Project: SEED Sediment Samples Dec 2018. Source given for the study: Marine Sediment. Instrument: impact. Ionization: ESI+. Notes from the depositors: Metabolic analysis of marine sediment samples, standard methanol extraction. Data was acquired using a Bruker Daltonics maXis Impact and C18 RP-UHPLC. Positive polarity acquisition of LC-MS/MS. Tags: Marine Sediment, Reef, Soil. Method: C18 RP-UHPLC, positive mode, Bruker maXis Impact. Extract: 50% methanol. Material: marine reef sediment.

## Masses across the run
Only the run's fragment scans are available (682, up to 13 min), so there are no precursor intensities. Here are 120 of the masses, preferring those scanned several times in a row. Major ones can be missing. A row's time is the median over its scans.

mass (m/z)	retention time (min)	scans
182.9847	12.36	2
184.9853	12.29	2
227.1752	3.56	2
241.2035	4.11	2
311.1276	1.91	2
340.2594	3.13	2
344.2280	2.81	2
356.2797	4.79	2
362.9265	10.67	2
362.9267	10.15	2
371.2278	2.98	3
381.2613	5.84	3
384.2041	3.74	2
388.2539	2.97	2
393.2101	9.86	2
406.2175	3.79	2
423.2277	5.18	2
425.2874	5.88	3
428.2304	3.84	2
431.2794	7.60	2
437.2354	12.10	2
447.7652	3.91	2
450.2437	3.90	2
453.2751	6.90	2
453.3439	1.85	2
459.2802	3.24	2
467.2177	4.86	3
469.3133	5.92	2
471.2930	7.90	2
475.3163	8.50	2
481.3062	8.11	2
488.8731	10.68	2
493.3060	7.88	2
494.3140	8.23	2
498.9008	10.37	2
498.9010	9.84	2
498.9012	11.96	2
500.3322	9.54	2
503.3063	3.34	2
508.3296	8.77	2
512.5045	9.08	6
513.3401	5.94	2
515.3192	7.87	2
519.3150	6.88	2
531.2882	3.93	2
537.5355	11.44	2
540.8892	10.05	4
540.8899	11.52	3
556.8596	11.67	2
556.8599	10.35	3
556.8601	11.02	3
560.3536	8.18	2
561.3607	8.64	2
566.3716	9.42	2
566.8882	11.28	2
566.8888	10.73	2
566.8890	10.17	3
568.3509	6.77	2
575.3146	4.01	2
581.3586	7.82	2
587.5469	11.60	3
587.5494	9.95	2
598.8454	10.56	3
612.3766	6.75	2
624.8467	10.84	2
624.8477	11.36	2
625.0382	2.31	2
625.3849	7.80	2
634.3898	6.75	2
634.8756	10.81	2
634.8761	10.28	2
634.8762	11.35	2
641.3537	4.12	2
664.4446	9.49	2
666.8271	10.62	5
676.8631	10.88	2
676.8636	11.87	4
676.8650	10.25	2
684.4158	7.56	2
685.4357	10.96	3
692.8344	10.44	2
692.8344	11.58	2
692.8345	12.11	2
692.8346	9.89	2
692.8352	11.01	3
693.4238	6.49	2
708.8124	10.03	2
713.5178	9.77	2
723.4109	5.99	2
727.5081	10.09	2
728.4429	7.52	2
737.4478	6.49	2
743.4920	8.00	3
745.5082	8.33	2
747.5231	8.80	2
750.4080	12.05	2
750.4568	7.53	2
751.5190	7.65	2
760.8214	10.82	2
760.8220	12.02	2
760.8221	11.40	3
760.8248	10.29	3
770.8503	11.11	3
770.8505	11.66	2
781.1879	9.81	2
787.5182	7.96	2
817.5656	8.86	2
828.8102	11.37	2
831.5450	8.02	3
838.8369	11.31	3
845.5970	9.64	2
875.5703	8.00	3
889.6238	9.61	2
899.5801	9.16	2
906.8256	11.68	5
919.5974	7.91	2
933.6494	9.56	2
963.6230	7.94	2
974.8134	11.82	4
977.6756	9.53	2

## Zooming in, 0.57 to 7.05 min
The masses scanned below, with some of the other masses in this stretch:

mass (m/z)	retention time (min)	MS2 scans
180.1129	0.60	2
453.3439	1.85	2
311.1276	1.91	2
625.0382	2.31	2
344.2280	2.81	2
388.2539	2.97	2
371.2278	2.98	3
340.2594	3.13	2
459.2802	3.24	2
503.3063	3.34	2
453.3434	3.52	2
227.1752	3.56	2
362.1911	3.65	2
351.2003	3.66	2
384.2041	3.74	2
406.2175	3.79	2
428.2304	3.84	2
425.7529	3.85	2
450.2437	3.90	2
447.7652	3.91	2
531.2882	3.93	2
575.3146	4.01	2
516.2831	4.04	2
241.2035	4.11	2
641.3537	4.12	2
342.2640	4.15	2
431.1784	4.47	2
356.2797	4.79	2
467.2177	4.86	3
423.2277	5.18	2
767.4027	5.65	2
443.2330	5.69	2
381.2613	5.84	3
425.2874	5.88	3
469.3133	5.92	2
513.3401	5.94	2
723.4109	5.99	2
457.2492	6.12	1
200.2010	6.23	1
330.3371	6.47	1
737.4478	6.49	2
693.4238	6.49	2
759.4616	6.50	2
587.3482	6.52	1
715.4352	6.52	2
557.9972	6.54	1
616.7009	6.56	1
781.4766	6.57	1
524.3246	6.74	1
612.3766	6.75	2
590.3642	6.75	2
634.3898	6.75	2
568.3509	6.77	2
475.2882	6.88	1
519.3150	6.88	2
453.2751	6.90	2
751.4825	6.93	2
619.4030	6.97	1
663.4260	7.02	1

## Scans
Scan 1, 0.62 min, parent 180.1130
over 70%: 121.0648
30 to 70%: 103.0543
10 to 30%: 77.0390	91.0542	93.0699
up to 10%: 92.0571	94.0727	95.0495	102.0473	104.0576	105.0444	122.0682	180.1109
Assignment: C9H14N3O+; most likely C9H13N3O as [M+H]+. No structure assigned. Confidence 0.94.
Peak formulas, by exact mass: m/z 180.1109 C9H14N3O+ (precursor); m/z 121.0648 C8H9O+ (CH5N3 lost); m/z 105.0444 C6H5N2+ (C3H9NO lost); m/z 103.0543 C8H7+ (CH7N3O lost); m/z 95.0495 C6H7O+ (C3H7N3 lost); m/z 93.0699 C7H9+ (C2H5N3O lost); m/z 91.0542 C7H7+ (C2H7N3O lost); m/z 77.0390 C6H5+ (C3H9N3O lost)
Chance of each structure for C9H13N3O [M+H]+: 2-[2-(4-hydroxyphenyl)ethyl]guanidine, NC(N)=NCCc1ccc(O)cc1, p=13%; other, p=87%

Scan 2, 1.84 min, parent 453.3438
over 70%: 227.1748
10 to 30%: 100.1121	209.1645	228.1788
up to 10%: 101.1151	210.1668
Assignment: Composition C24H45N4O4+; not identified further. Confidence 0.91.
Peak formulas, by exact mass: m/z 227.1748 C12H23N2O2+; m/z 209.1645 C12H21N2O+; m/z 100.1121 C6H14N+

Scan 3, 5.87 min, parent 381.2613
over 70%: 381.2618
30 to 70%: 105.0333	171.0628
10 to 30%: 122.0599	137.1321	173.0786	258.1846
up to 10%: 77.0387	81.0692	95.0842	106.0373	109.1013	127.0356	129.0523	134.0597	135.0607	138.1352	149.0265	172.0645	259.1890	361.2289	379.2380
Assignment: Fragments with one fitting formula: 137.1321 C10H17+, 122.0599 C7H8NO+.

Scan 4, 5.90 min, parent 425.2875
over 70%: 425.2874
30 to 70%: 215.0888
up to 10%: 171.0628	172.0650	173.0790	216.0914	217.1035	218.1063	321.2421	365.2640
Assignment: C22H42NaO6+; most likely C22H42O6 as [M+Na]+. No structure assigned. Confidence 0.76.
Peak formulas, by exact mass: m/z 425.2874 C22H42NaO6+ (precursor); m/z 217.1035 C8H18NaO5+; m/z 215.0888 C8H16NaO5+; m/z 173.0790 C6H14NaO4+; m/z 171.0628 C6H12NaO4+

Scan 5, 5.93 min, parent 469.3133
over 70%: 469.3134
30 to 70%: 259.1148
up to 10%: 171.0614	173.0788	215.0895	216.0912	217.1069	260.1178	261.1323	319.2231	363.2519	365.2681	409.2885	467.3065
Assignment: Tentative formulas, best first: C24H46NaO7+, score 0.43.

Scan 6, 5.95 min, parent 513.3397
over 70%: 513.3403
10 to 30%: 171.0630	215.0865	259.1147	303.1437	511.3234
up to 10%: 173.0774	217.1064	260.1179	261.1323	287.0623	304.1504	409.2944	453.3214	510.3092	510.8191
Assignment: Tentative composition C26H50NaO8+. Confidence 0.69.
Peak formulas, by exact mass: m/z 513.3403 C26H50NaO8+ (precursor); m/z 453.3214 C26H45O6+; m/z 409.2944 C24H41O5+; m/z 303.1437 C14H23O7+; m/z 261.1323 C12H21O6+; m/z 259.1147 C10H20NaO6+; m/z 217.1064 C10H17O5+; m/z 173.0774 C6H14NaO4+; m/z 171.0630 C6H12NaO4+

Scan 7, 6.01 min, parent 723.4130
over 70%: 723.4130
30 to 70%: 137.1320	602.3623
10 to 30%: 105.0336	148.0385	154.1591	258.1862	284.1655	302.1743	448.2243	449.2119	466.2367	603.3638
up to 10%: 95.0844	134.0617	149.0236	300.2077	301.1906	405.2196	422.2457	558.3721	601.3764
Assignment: C43H55N4O6+; most likely C43H54N4O6 as [M+H]+. No structure assigned. Confidence 0.80.
Peak formulas, by exact mass: m/z 723.4130 C43H55N4O6+ (precursor); m/z 602.3623 C41H48NO3+ (C2H7N3O3 lost); m/z 601.3764 C41H49N2O2+ (C2H6N2O4 lost); m/z 558.3721 C40H48NO+ (C3H7N3O5 lost); m/z 466.2367 C31H32NO3+; m/z 449.2119 C31H29O3+; m/z 302.1743 C18H24NO3+; m/z 301.1906 C18H25N2O2+; m/z 154.1591 C10H20N+; m/z 149.0236 C8H5O3+; m/z 148.0385 C8H6NO2+; m/z 137.1320 C10H17+; m/z 105.0336 C7H5O+

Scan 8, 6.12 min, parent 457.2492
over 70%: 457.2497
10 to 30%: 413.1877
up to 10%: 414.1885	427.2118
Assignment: Composition C29H33N2O3+; not identified further. A better scan would help confirm this.

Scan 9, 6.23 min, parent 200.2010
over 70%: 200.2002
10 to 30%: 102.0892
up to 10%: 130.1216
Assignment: Composition C12H26NO+; not identified further. A better scan would help confirm this.

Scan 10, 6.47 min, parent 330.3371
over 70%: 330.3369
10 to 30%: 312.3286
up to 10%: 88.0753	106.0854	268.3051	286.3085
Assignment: Composition C20H44NO2+; not identified further.

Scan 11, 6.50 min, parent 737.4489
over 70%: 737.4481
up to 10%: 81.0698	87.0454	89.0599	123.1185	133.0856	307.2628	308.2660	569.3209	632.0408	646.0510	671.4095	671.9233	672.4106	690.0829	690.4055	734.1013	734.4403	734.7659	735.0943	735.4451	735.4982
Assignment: Fragments with one fitting formula: 133.0856 C6H13O3+, 89.0599 C4H9O2+, 81.0698 C6H9+. Often a marker: 133.0856 (polyethylene glycol unit), 89.0599 (polyethylene glycol unit); isomers are possible.

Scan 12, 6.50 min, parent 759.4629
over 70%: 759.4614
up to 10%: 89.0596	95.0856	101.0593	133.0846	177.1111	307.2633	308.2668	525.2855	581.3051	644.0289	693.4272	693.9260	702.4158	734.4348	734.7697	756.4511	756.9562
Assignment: Fragments with one fitting formula: 101.0593 C5H9O2+, 95.0856 C7H11+, 89.0596 C4H9O2+. Often a marker: 89.0596 (polyethylene glycol unit); isomers are possible.

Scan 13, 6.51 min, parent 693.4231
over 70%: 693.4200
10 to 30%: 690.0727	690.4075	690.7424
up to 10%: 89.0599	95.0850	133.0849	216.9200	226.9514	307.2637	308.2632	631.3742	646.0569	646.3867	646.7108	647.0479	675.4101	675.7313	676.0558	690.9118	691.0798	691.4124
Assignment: Fragments with one fitting formula: 95.0850 C7H11+, 89.0599 C4H9O2+.

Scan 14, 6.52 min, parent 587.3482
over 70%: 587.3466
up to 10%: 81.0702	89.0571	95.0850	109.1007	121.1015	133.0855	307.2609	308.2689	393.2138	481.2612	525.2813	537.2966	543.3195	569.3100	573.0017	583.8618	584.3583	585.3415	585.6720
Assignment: Fragments with one fitting formula: 133.0855 C6H13O3+, 121.1015 C9H13+, 109.1007 C8H13+, 95.0850 C7H11+, 81.0702 C6H9+. Often a marker: 133.0855 (polyethylene glycol unit); isomers are possible.

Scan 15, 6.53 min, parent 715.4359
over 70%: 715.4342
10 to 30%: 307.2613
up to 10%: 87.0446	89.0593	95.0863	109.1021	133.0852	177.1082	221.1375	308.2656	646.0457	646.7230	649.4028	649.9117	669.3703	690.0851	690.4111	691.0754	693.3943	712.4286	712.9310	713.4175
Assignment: Fragments with one fitting formula: 89.0593 C4H9O2+. Often a marker: 89.0593 (polyethylene glycol unit); isomers are possible.

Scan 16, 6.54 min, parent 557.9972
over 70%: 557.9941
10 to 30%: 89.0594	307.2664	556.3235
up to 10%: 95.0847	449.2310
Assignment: Tentative composition C17H13NNaO19+.

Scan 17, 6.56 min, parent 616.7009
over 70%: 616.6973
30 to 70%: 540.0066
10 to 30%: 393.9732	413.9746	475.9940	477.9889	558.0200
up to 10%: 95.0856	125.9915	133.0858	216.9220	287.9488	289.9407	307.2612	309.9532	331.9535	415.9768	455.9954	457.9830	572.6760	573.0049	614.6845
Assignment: Fragments with one fitting formula: 133.0858 C6H13O3+, 95.0856 C7H11+.

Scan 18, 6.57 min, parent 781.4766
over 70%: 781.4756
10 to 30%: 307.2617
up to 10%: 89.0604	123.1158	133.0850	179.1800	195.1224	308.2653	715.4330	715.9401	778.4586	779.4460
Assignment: Tentative composition C42H69O13+. A better scan would help confirm this. Confidence 0.69.
Peak formulas, by exact mass: m/z 781.4756 C42H69O13+ (precursor); m/z 307.2617 C20H35O2+; m/z 195.1224 C8H19O5+; m/z 179.1800 C13H23+; m/z 133.0850 C6H13O3+; m/z 123.1158 C9H15+; m/z 89.0604 C4H9O2+

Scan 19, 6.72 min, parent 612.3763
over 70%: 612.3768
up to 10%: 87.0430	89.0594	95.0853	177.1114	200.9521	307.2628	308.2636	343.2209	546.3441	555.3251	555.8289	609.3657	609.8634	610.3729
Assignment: Fragments with one fitting formula: 95.0853 C7H11+, 89.0594 C4H9O2+. Often a marker: 89.0594 (polyethylene glycol unit); isomers are possible.

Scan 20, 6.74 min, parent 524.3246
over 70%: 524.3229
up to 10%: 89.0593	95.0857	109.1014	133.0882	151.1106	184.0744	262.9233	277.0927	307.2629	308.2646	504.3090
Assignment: Fragments with one fitting formula: 109.1014 C8H13+, 95.0857 C7H11+, 89.0593 C4H9O2+. Often a marker: 89.0593 (polyethylene glycol unit); isomers are possible.

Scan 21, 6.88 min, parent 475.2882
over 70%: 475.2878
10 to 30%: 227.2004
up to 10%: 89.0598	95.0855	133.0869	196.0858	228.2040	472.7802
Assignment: Tentative formulas, best first: C22H44NaO9+, score 0.14; C28H43O4S+, score 0.14.

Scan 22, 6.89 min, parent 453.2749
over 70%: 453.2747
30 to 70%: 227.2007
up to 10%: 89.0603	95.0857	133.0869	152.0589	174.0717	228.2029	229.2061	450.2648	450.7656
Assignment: [M+H]+ of C27H36N2O4; best candidate, uncertain: Repaglinide, CCOc1cc(CC(=O)NC(CC(C)C)c2ccccc2N2CCCCC2)ccc1C(=O)O. A better scan would help confirm this. Confidence 0.56.
Peak formulas, by exact mass: m/z 453.2747 C27H37N2O4+ (precursor); m/z 227.2007 C14H27O2+
Chance of each structure for C27H36N2O4 [M+H]+: Repaglinide, CCOc1cc(CC(=O)NC(CC(C)C)c2ccccc2N2CCCCC2)ccc1C(=O)O, p=56%; other, p=44%

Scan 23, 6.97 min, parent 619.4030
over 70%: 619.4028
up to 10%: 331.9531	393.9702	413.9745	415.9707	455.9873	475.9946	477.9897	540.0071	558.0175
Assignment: Tentative composition C30H60NaO11+.

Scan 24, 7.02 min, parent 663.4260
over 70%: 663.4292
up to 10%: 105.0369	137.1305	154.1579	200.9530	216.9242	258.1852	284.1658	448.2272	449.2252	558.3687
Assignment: Tentative composition C32H64NaO12+. A better scan would help confirm this.

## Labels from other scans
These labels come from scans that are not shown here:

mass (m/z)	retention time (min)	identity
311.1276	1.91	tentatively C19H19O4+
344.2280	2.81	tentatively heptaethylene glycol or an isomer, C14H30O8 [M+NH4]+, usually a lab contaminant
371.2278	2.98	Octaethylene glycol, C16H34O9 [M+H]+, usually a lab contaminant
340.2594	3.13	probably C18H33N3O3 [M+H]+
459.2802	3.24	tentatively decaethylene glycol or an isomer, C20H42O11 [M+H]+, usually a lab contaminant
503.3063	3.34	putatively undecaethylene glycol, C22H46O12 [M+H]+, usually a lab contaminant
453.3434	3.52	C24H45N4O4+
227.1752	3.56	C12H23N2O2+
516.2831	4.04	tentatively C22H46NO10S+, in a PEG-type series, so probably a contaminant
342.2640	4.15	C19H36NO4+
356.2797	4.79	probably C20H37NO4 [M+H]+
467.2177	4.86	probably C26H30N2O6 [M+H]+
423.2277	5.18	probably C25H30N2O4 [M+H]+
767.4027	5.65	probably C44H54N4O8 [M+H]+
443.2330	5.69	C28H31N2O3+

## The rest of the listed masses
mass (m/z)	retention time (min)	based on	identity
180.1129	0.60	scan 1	probably C9H13N3O [M+H]+
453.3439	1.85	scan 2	C24H45N4O4+
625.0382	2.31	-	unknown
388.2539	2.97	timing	probably [M+NH4]+ of the molecule that gives 371.2278 (Octaethylene glycol), usually a lab contaminant
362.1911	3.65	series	probably an ethoxylated polymer, one of a series 44.026 Da apart in neutral mass
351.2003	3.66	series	probably an ethoxylated polymer, one of a series 44.026 Da apart in neutral mass
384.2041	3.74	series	probably an ethoxylated polymer, one of a series 44.026 Da apart in neutral mass
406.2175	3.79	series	probably an ethoxylated polymer, one of a series 44.026 Da apart in neutral mass
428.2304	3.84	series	probably an ethoxylated polymer, one of a series 44.026 Da apart in neutral mass
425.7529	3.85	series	probably an ethoxylated polymer, one of a series 44.026 Da apart in neutral mass
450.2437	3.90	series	probably an ethoxylated polymer, one of a series 44.026 Da apart in neutral mass
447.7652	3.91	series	probably an ethoxylated polymer, one of a series 44.026 Da apart in neutral mass
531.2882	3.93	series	probably an ethoxylated polymer, one of a series 44.026 Da apart in neutral mass
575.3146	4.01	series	probably an ethoxylated polymer, one of a series 44.026 Da apart in neutral mass
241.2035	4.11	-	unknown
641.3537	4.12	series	probably an ethoxylated polymer, one of a series 44.026 Da apart in neutral mass
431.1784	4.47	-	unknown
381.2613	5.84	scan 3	unknown
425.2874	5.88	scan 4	probably C22H42O6 [M+Na]+
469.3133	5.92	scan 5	unknown
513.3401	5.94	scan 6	tentatively C26H50NaO8+
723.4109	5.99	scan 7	probably C43H54N4O6 [M+H]+
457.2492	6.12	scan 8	probably C29H33N2O3+
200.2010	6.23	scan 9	probably C12H26NO+
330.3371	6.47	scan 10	probably C20H44NO2+
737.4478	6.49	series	probably an ethoxylated polymer, one of a series 44.026 Da apart in neutral mass
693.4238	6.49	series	probably an ethoxylated polymer, one of a series 44.026 Da apart in neutral mass
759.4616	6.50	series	probably an ethoxylated polymer, one of a series 44.026 Da apart in neutral mass
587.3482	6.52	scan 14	unknown
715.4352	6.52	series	probably an ethoxylated polymer, one of a series 44.026 Da apart in neutral mass
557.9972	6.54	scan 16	tentatively C17H13NNaO19+
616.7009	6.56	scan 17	unknown
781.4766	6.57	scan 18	tentatively C42H69O13+, in a PEG-type series, so probably a contaminant
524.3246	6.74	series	probably an ethoxylated polymer, one of a series 44.026 Da apart in neutral mass
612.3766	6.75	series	probably an ethoxylated polymer, one of a series 44.026 Da apart in neutral mass
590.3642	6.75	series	probably an ethoxylated polymer, one of a series 44.026 Da apart in neutral mass
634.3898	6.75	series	probably an ethoxylated polymer, one of a series 44.026 Da apart in neutral mass
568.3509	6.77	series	probably an ethoxylated polymer, one of a series 44.026 Da apart in neutral mass
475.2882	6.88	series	probably an ethoxylated polymer, one of a series 44.026 Da apart in neutral mass
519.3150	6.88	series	probably an ethoxylated polymer, one of a series 44.026 Da apart in neutral mass
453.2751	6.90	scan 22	tentatively Repaglinide, C27H36N2O4 [M+H]+
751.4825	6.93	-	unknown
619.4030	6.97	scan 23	tentatively C30H60NaO11+
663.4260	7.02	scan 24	tentatively C32H64NaO12+

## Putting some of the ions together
- At 2.98 min, 2 masses probably come from one molecule, Octaethylene glycol (C16H34O9), usually a lab contaminant: 371.2278 [M+H]+ and 388.2539 [M+NH4]+.